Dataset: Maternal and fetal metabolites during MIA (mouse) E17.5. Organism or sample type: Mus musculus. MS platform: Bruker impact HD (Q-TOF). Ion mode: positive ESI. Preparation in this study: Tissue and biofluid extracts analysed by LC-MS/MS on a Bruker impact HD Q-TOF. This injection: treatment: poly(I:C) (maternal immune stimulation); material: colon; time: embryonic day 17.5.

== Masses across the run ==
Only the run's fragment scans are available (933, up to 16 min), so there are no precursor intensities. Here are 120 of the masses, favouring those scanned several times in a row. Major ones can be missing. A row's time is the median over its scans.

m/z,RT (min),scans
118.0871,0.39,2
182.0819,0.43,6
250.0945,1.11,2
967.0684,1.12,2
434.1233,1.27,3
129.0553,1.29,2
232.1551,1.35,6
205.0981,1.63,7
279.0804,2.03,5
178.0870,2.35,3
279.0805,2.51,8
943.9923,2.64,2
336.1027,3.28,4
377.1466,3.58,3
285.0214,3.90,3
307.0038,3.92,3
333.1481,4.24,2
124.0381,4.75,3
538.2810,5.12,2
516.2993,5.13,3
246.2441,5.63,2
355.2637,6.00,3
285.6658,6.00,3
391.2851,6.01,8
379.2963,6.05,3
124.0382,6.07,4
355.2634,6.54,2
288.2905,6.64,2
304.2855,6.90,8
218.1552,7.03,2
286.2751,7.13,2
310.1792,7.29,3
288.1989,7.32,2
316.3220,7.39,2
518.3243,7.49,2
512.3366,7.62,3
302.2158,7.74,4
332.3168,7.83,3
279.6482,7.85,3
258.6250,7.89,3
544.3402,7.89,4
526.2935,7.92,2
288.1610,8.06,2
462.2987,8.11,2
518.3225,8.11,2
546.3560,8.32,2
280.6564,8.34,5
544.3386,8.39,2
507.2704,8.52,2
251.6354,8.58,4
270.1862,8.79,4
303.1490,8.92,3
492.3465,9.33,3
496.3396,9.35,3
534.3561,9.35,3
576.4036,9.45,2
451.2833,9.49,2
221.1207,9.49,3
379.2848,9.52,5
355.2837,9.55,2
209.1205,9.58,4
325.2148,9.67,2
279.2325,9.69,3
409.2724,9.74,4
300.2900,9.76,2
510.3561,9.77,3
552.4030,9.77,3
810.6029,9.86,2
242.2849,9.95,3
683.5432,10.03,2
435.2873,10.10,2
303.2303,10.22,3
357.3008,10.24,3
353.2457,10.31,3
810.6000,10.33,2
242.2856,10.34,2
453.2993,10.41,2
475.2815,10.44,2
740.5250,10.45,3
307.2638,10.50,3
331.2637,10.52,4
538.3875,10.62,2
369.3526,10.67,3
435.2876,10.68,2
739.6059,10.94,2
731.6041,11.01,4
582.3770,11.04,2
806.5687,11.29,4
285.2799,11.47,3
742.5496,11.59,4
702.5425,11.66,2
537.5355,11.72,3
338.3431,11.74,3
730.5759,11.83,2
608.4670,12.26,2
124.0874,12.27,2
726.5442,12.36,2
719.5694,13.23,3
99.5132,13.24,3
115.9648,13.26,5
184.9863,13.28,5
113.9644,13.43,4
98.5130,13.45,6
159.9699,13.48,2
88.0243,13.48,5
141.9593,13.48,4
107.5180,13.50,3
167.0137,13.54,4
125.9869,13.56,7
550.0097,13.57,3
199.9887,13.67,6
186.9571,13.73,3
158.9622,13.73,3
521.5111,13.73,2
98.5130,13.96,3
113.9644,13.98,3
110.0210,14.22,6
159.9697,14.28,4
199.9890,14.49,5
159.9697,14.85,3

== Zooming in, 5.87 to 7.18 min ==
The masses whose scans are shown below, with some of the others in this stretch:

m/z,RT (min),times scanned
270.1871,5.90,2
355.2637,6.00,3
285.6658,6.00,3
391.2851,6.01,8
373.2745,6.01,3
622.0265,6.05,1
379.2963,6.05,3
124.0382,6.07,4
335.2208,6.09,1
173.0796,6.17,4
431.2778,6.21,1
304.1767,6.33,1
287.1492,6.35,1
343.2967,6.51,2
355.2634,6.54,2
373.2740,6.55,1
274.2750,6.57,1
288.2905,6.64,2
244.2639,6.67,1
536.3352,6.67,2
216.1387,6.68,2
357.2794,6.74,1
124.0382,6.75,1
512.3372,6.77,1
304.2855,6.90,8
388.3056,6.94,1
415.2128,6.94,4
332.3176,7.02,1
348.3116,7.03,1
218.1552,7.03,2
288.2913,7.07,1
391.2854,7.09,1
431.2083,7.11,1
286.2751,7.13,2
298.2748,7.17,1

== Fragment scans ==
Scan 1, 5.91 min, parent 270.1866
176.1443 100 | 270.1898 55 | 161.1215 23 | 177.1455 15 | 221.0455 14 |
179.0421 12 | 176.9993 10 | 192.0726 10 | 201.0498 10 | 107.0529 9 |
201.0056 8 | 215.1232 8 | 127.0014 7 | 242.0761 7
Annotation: Tentative formulas, best first: C18H24NO+ 0.49.

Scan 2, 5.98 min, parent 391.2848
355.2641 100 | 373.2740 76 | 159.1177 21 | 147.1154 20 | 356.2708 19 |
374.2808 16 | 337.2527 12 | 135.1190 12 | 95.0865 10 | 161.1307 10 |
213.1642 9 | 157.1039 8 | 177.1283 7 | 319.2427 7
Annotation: Ion formula C24H39O4+; adduct and structure open. (p = 1.00). Class: Steroids and steroid derivatives.
Peak formulas, by exact mass: 373.2740: C24H37O3+ (loss of H2O) | 355.2641: C24H35O2+ (loss of 2 H2O) | 337.2527: C24H33O+ (loss of 3 H2O) | 319.2427: C24H31+ | 213.1642: C16H21+ | 177.1283: C12H17O+ | 159.1177: C12H15+ | 95.0865: C7H11+

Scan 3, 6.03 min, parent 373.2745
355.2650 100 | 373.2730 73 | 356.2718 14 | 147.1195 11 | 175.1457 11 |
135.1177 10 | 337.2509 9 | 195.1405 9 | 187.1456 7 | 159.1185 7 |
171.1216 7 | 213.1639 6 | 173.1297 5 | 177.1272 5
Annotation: Losses from the precursor: H2O to 355.2650. Fragments with one fitting formula: 135.1177 C10H15+.

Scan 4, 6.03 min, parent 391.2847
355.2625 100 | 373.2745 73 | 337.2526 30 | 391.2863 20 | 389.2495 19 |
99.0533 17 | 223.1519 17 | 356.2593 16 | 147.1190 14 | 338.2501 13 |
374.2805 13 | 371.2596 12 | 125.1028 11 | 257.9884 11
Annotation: Ion formula C24H39O4+; adduct and structure open.

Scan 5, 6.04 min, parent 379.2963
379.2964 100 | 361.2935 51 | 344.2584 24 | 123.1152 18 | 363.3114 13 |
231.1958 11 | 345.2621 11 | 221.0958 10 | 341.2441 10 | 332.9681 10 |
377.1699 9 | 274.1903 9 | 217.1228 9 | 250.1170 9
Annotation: Ion formula probably C22H39N2O3+. This scan alone may not settle the call.

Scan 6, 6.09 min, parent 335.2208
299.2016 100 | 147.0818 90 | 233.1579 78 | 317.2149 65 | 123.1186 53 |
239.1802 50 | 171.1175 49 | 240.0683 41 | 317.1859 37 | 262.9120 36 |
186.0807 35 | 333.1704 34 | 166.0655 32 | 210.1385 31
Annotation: Losses from the precursor: 2 H2O to 299.2016. Fragments with one fitting formula: 171.1175 C13H15+.

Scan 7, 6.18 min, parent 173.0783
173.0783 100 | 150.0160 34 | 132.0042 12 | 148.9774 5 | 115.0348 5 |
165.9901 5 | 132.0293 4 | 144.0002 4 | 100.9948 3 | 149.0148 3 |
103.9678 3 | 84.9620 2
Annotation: Ion formula probably C6H14NaO4+.

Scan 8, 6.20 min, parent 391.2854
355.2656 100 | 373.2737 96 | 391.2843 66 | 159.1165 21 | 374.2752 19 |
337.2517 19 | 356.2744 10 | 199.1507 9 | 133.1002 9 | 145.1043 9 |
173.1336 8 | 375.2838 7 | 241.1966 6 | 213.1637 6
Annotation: C24H39O4+; most likely C24H38O4 as [M+H]+. No structure assigned. (p = 0.79). Class: Steroids and steroid derivatives. This scan alone may not settle the call.
Peak formulas, by exact mass: 391.2843: C24H39O4+ (precursor) | 373.2737: C24H37O3+ (loss of H2O) | 356.2744: C24H36O2+• | 355.2656: C24H35O2+ (loss of 2 H2O) | 241.1966: C18H25+ | 173.1336: C13H17+
Possible structures for C24H38O4 [M+H]+ (probability): 28% 7alpha-hydroxy-3-oxo-5beta-cholan-24-oate, CC(CCC(=O)O)C1CCC2C3C(O)CC4CC(=O)CCC4(C)C3CCC12C | 10% CC(CCC(=O)O)C1CCC2C3CC(=O)C4CC(O)CCC4(C)C3CCC12C | 9% 12alpha-hydroxy-3-oxo-5beta-cholan-24-oate, CC(CCC(=O)O)C1CCC2C3CCC4CC(=O)CCC4(C)C3CC(O)C12C | 5% 3beta-Hydroxy-11-oxo-5beta-cholan-24-oic Acid, CC(CCC(=O)O)C1CCC2C3CCC4CC(O)CCC4(C)C3C(=O)CC12C | 3% CC(CC(=O)O)C1CCC2C3CCC4CC(OC=O)CCC4(C)C3CCC12C (in silico) | 45% not listed

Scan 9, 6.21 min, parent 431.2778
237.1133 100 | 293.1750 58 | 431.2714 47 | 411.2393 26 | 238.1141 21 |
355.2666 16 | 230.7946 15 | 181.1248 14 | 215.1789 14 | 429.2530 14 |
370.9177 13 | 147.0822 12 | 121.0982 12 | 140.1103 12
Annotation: Ion formula probably C24H40NaO5+.

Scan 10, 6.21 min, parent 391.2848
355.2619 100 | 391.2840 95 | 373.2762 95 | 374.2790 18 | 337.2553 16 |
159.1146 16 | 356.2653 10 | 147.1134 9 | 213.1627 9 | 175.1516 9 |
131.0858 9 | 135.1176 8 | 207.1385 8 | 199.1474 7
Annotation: Ion formula C24H39O4+; adduct and structure open. This scan alone may not settle the call.

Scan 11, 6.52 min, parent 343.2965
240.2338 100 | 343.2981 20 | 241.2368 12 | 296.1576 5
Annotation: Tentative formulas, best first: C19H39N2O3+ 0.11.

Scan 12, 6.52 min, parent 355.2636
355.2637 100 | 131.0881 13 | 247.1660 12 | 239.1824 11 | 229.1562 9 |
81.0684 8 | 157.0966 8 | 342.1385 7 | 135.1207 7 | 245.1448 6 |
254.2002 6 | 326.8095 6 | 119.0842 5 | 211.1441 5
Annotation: Ion formula C24H35O2+; adduct and structure open. This scan alone may not settle the call.

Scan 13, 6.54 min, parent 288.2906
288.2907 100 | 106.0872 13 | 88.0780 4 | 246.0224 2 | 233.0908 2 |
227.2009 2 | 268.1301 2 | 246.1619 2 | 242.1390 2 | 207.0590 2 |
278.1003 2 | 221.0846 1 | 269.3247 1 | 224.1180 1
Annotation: Ion formula C17H38NO2+; adduct and structure open.

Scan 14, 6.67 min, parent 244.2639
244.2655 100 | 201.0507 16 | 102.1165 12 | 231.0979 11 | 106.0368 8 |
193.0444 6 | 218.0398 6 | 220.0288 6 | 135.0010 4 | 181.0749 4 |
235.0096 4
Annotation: Ion formula probably C15H34NO+.

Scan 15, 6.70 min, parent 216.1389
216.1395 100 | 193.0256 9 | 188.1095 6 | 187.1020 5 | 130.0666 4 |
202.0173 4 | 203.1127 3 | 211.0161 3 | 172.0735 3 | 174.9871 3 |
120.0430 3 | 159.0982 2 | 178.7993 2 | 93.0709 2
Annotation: Ion formula probably C14H18NO+. This scan alone may not settle the call.

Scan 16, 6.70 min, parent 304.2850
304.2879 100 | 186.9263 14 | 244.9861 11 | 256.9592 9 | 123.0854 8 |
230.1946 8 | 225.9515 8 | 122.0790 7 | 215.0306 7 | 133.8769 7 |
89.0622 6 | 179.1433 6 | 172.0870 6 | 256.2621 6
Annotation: Ion formula probably C17H38NO3+. This scan alone may not settle the call.

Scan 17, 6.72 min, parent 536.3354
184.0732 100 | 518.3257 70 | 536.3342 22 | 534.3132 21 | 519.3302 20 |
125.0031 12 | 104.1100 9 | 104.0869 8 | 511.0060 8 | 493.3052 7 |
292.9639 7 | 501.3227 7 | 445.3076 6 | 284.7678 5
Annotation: Likely the lipid PC 18:1 (C26H50NO8P, [M+H]+). (p = 0.76).
Peak formulas, by exact mass: 536.3342: C26H51NO8P+ (precursor) | 518.3257: C26H49NO7P+ (loss of H2O)

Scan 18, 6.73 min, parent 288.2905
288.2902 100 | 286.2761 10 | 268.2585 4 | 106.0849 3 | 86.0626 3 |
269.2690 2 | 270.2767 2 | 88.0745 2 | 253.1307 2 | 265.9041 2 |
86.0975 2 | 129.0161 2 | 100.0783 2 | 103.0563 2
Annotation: Ion formula C17H38NO2+; adduct and structure open.

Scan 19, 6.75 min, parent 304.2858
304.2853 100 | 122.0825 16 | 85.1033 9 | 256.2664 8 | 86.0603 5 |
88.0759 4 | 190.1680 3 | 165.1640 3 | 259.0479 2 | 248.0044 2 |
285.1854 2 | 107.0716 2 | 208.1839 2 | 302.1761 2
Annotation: Ion formula probably C17H38NO3+.

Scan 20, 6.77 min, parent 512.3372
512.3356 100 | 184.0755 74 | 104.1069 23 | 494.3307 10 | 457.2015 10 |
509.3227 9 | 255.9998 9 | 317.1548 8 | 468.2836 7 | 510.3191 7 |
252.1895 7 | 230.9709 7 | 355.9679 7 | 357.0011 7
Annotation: Ion formula probably C24H51NO8P+. This scan alone may not settle the call.

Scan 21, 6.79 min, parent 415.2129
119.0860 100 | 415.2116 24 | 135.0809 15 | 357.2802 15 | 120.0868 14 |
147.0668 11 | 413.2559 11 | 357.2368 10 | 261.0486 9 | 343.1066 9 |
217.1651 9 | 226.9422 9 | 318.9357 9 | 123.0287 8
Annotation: Ion formula probably C24H31O6+. (p = 0.86).
Peak formulas, by exact mass: 415.2116: C24H31O6+ (precursor) | 147.0668: C6H11O4+ | 135.0809: C9H11O+ | 123.0287: C3H7O5+ | 119.0860: C9H11+

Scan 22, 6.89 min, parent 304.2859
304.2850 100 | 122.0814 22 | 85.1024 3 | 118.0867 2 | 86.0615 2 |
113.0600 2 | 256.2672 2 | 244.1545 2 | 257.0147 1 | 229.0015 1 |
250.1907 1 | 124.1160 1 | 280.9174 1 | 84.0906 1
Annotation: Ion formula probably C17H38NO3+. (p = 0.78).
Peak formulas, by exact mass: 304.2850: C17H38NO3+ (precursor) | 122.0814: C4H12NO3+ | 118.0867: C5H12NO2+ | 113.0600: C6H9O2+ | 86.0615: C4H8NO+ | 85.1024: C6H13+

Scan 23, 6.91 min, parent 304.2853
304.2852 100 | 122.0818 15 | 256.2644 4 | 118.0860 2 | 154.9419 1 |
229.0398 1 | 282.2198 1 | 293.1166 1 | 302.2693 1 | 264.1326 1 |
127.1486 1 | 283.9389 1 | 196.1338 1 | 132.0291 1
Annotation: Ion formula probably C17H38NO3+. This scan alone may not settle the call. (p = 0.82).
Peak formulas, by exact mass: 304.2852: C17H38NO3+ (precursor) | 256.2644: C16H34NO+ (loss of CH4O2) | 127.1486: C9H19+ | 122.0818: C4H12NO3+ | 118.0860: C5H12NO2+

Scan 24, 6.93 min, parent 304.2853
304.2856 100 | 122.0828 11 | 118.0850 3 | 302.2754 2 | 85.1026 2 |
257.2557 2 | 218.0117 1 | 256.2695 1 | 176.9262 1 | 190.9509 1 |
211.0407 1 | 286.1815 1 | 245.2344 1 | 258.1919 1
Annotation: Ion formula probably C17H38NO3+. This scan alone may not settle the call.

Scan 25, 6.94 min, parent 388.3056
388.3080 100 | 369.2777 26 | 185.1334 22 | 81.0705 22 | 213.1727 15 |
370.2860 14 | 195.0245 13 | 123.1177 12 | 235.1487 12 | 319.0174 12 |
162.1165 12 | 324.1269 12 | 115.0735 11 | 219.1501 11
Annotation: Ion formula probably C21H42NO5+. This scan alone may not settle the call.

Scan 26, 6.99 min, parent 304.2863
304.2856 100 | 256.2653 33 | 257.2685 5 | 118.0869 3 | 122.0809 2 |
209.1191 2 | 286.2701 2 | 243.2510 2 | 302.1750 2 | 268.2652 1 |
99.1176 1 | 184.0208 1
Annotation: Ion formula probably C17H38NO3+. This scan alone may not settle the call. (p = 0.76).
Peak formulas, by exact mass: 304.2856: C17H38NO3+ (precursor) | 268.2652: C17H34NO+ (loss of 2 H2O) | 256.2653: C16H34NO+ (loss of CH4O2) | 122.0809: C4H12NO3+ | 118.0869: C5H12NO2+ | 99.1176: C7H15+

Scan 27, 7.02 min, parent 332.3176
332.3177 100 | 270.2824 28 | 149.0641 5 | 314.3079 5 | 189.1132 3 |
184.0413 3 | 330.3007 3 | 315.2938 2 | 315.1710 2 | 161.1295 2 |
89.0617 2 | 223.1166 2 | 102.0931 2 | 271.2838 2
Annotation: Ion formula probably C19H42NO3+. This scan alone may not settle the call.

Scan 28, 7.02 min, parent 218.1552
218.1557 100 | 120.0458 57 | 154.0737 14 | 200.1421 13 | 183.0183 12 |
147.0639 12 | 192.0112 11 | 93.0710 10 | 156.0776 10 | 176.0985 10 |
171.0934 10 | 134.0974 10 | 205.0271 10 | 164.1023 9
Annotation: Ion formula probably C14H20NO+. This scan alone may not settle the call.

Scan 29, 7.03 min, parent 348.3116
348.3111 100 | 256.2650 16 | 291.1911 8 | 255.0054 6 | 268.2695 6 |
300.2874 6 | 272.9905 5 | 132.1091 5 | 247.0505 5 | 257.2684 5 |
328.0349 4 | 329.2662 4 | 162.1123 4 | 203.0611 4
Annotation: Ion formula probably C19H42NO4+.

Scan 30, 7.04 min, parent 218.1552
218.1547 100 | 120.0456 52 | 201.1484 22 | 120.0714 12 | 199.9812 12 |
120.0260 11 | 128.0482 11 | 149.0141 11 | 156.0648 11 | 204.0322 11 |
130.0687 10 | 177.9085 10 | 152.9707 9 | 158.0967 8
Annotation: Ion formula C14H20NO+; adduct and structure open. This scan alone may not settle the call.

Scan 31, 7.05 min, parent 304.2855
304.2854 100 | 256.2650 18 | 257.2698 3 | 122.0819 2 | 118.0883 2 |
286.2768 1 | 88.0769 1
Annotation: [M+H]+ of C17H37NO3; a weak lead is N,N-bis(2-hydroxyethyl)tridecan-1-amine oxide, CCCCCCCCCCCCC[N+]([O-])(CCO)CCO or something close to it. (p = 0.52). Class: Organonitrogen compounds.
Peak formulas, by exact mass: 304.2854: C17H38NO3+ (precursor) | 286.2768: C17H36NO2+ (loss of H2O) | 256.2650: C16H34NO+ (loss of CH4O2) | 122.0819: C4H12NO3+ | 88.0769: C4H10NO+
Possible structures for C17H37NO3 [M+H]+ (probability): 40% N,N-bis(2-hydroxyethyl)tridecan-1-amine oxide, CCCCCCCCCCCCC[N+]([O-])(CCO)CCO | 60% not listed

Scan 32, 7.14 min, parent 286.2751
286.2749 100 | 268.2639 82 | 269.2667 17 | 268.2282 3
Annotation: Ion formula C17H36NO2+; adduct and structure open. This scan alone may not settle the call. (p = 0.97).
Peak formulas, by exact mass: 286.2749: C17H36NO2+ (precursor) | 268.2639: C17H34NO+ (loss of H2O)
Possible structures for C17H35NO2 [M+H]+ (probability): 8% 3-dehydro-15-methylhexadecasphinganine, CC(C)CCCCCCCCCCCC(=O)C(N)CO | 92% not listed

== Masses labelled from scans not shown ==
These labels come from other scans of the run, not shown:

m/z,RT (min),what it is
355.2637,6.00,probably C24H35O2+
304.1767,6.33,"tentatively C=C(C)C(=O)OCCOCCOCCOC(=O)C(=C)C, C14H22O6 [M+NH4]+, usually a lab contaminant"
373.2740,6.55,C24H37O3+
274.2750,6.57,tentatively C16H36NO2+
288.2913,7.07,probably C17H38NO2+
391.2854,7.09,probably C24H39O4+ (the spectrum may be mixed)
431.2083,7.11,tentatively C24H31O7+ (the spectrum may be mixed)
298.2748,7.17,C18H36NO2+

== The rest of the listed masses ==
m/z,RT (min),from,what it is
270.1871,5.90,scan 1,unlabelled
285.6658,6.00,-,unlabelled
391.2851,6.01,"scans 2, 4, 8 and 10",probably C24H38O4 [M+H]+
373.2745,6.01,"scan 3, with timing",probably [M+H-H2O]+ of the molecule that gives 391.2851 (C24H38O4)
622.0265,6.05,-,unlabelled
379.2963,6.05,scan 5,tentatively C22H39N2O3+
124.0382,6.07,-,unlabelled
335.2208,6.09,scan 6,unlabelled
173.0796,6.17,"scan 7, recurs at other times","tentatively C6H14NaO4+ (perhaps background, or a peak's tail)"
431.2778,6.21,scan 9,tentatively C24H40NaO5+
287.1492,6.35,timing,"probably [M+H]+ of the molecule that gives 304.1767 (tentatively C=C(C)C(=O)OCCOCCOCCOC(=O)C(=C)C), usually a lab contaminant"
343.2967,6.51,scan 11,unlabelled
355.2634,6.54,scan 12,probably C24H35O2+
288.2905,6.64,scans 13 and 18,probably C17H38NO2+
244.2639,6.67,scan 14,tentatively C15H34NO+
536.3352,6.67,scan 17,"likely PC 18:1, C26H50NO8P [M+H]+"
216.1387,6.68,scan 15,tentatively C14H18NO+
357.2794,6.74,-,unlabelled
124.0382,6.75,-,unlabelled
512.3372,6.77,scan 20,tentatively C24H51NO8P+
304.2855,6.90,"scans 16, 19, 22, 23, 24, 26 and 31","tentatively N,N-bis(2-hydroxyethyl)tridecan-1-amine oxide or an isomer, C17H37NO3 [M+H]+, usually a lab contaminant"
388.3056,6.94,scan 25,tentatively C21H42NO5+
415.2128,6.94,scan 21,tentatively C24H31O6+
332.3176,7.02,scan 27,tentatively C19H42NO3+
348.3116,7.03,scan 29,tentatively C19H42NO4+
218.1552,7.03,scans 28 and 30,tentatively C14H20NO+
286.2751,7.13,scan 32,probably C17H36NO2+

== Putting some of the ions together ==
- At 6.01 min, 2 masses probably come from one molecule, C24H38O4: 391.2851 [M+H]+ and 373.2745 [M+H-H2O]+.
- At 6.33 min, 2 masses probably come from one molecule, tentatively C=C(C)C(=O)OCCOCCOCCOC(=O)C(=C)C (C14H22O6), usually a lab contaminant: 304.1767 [M+NH4]+ and 287.1492 [M+H]+.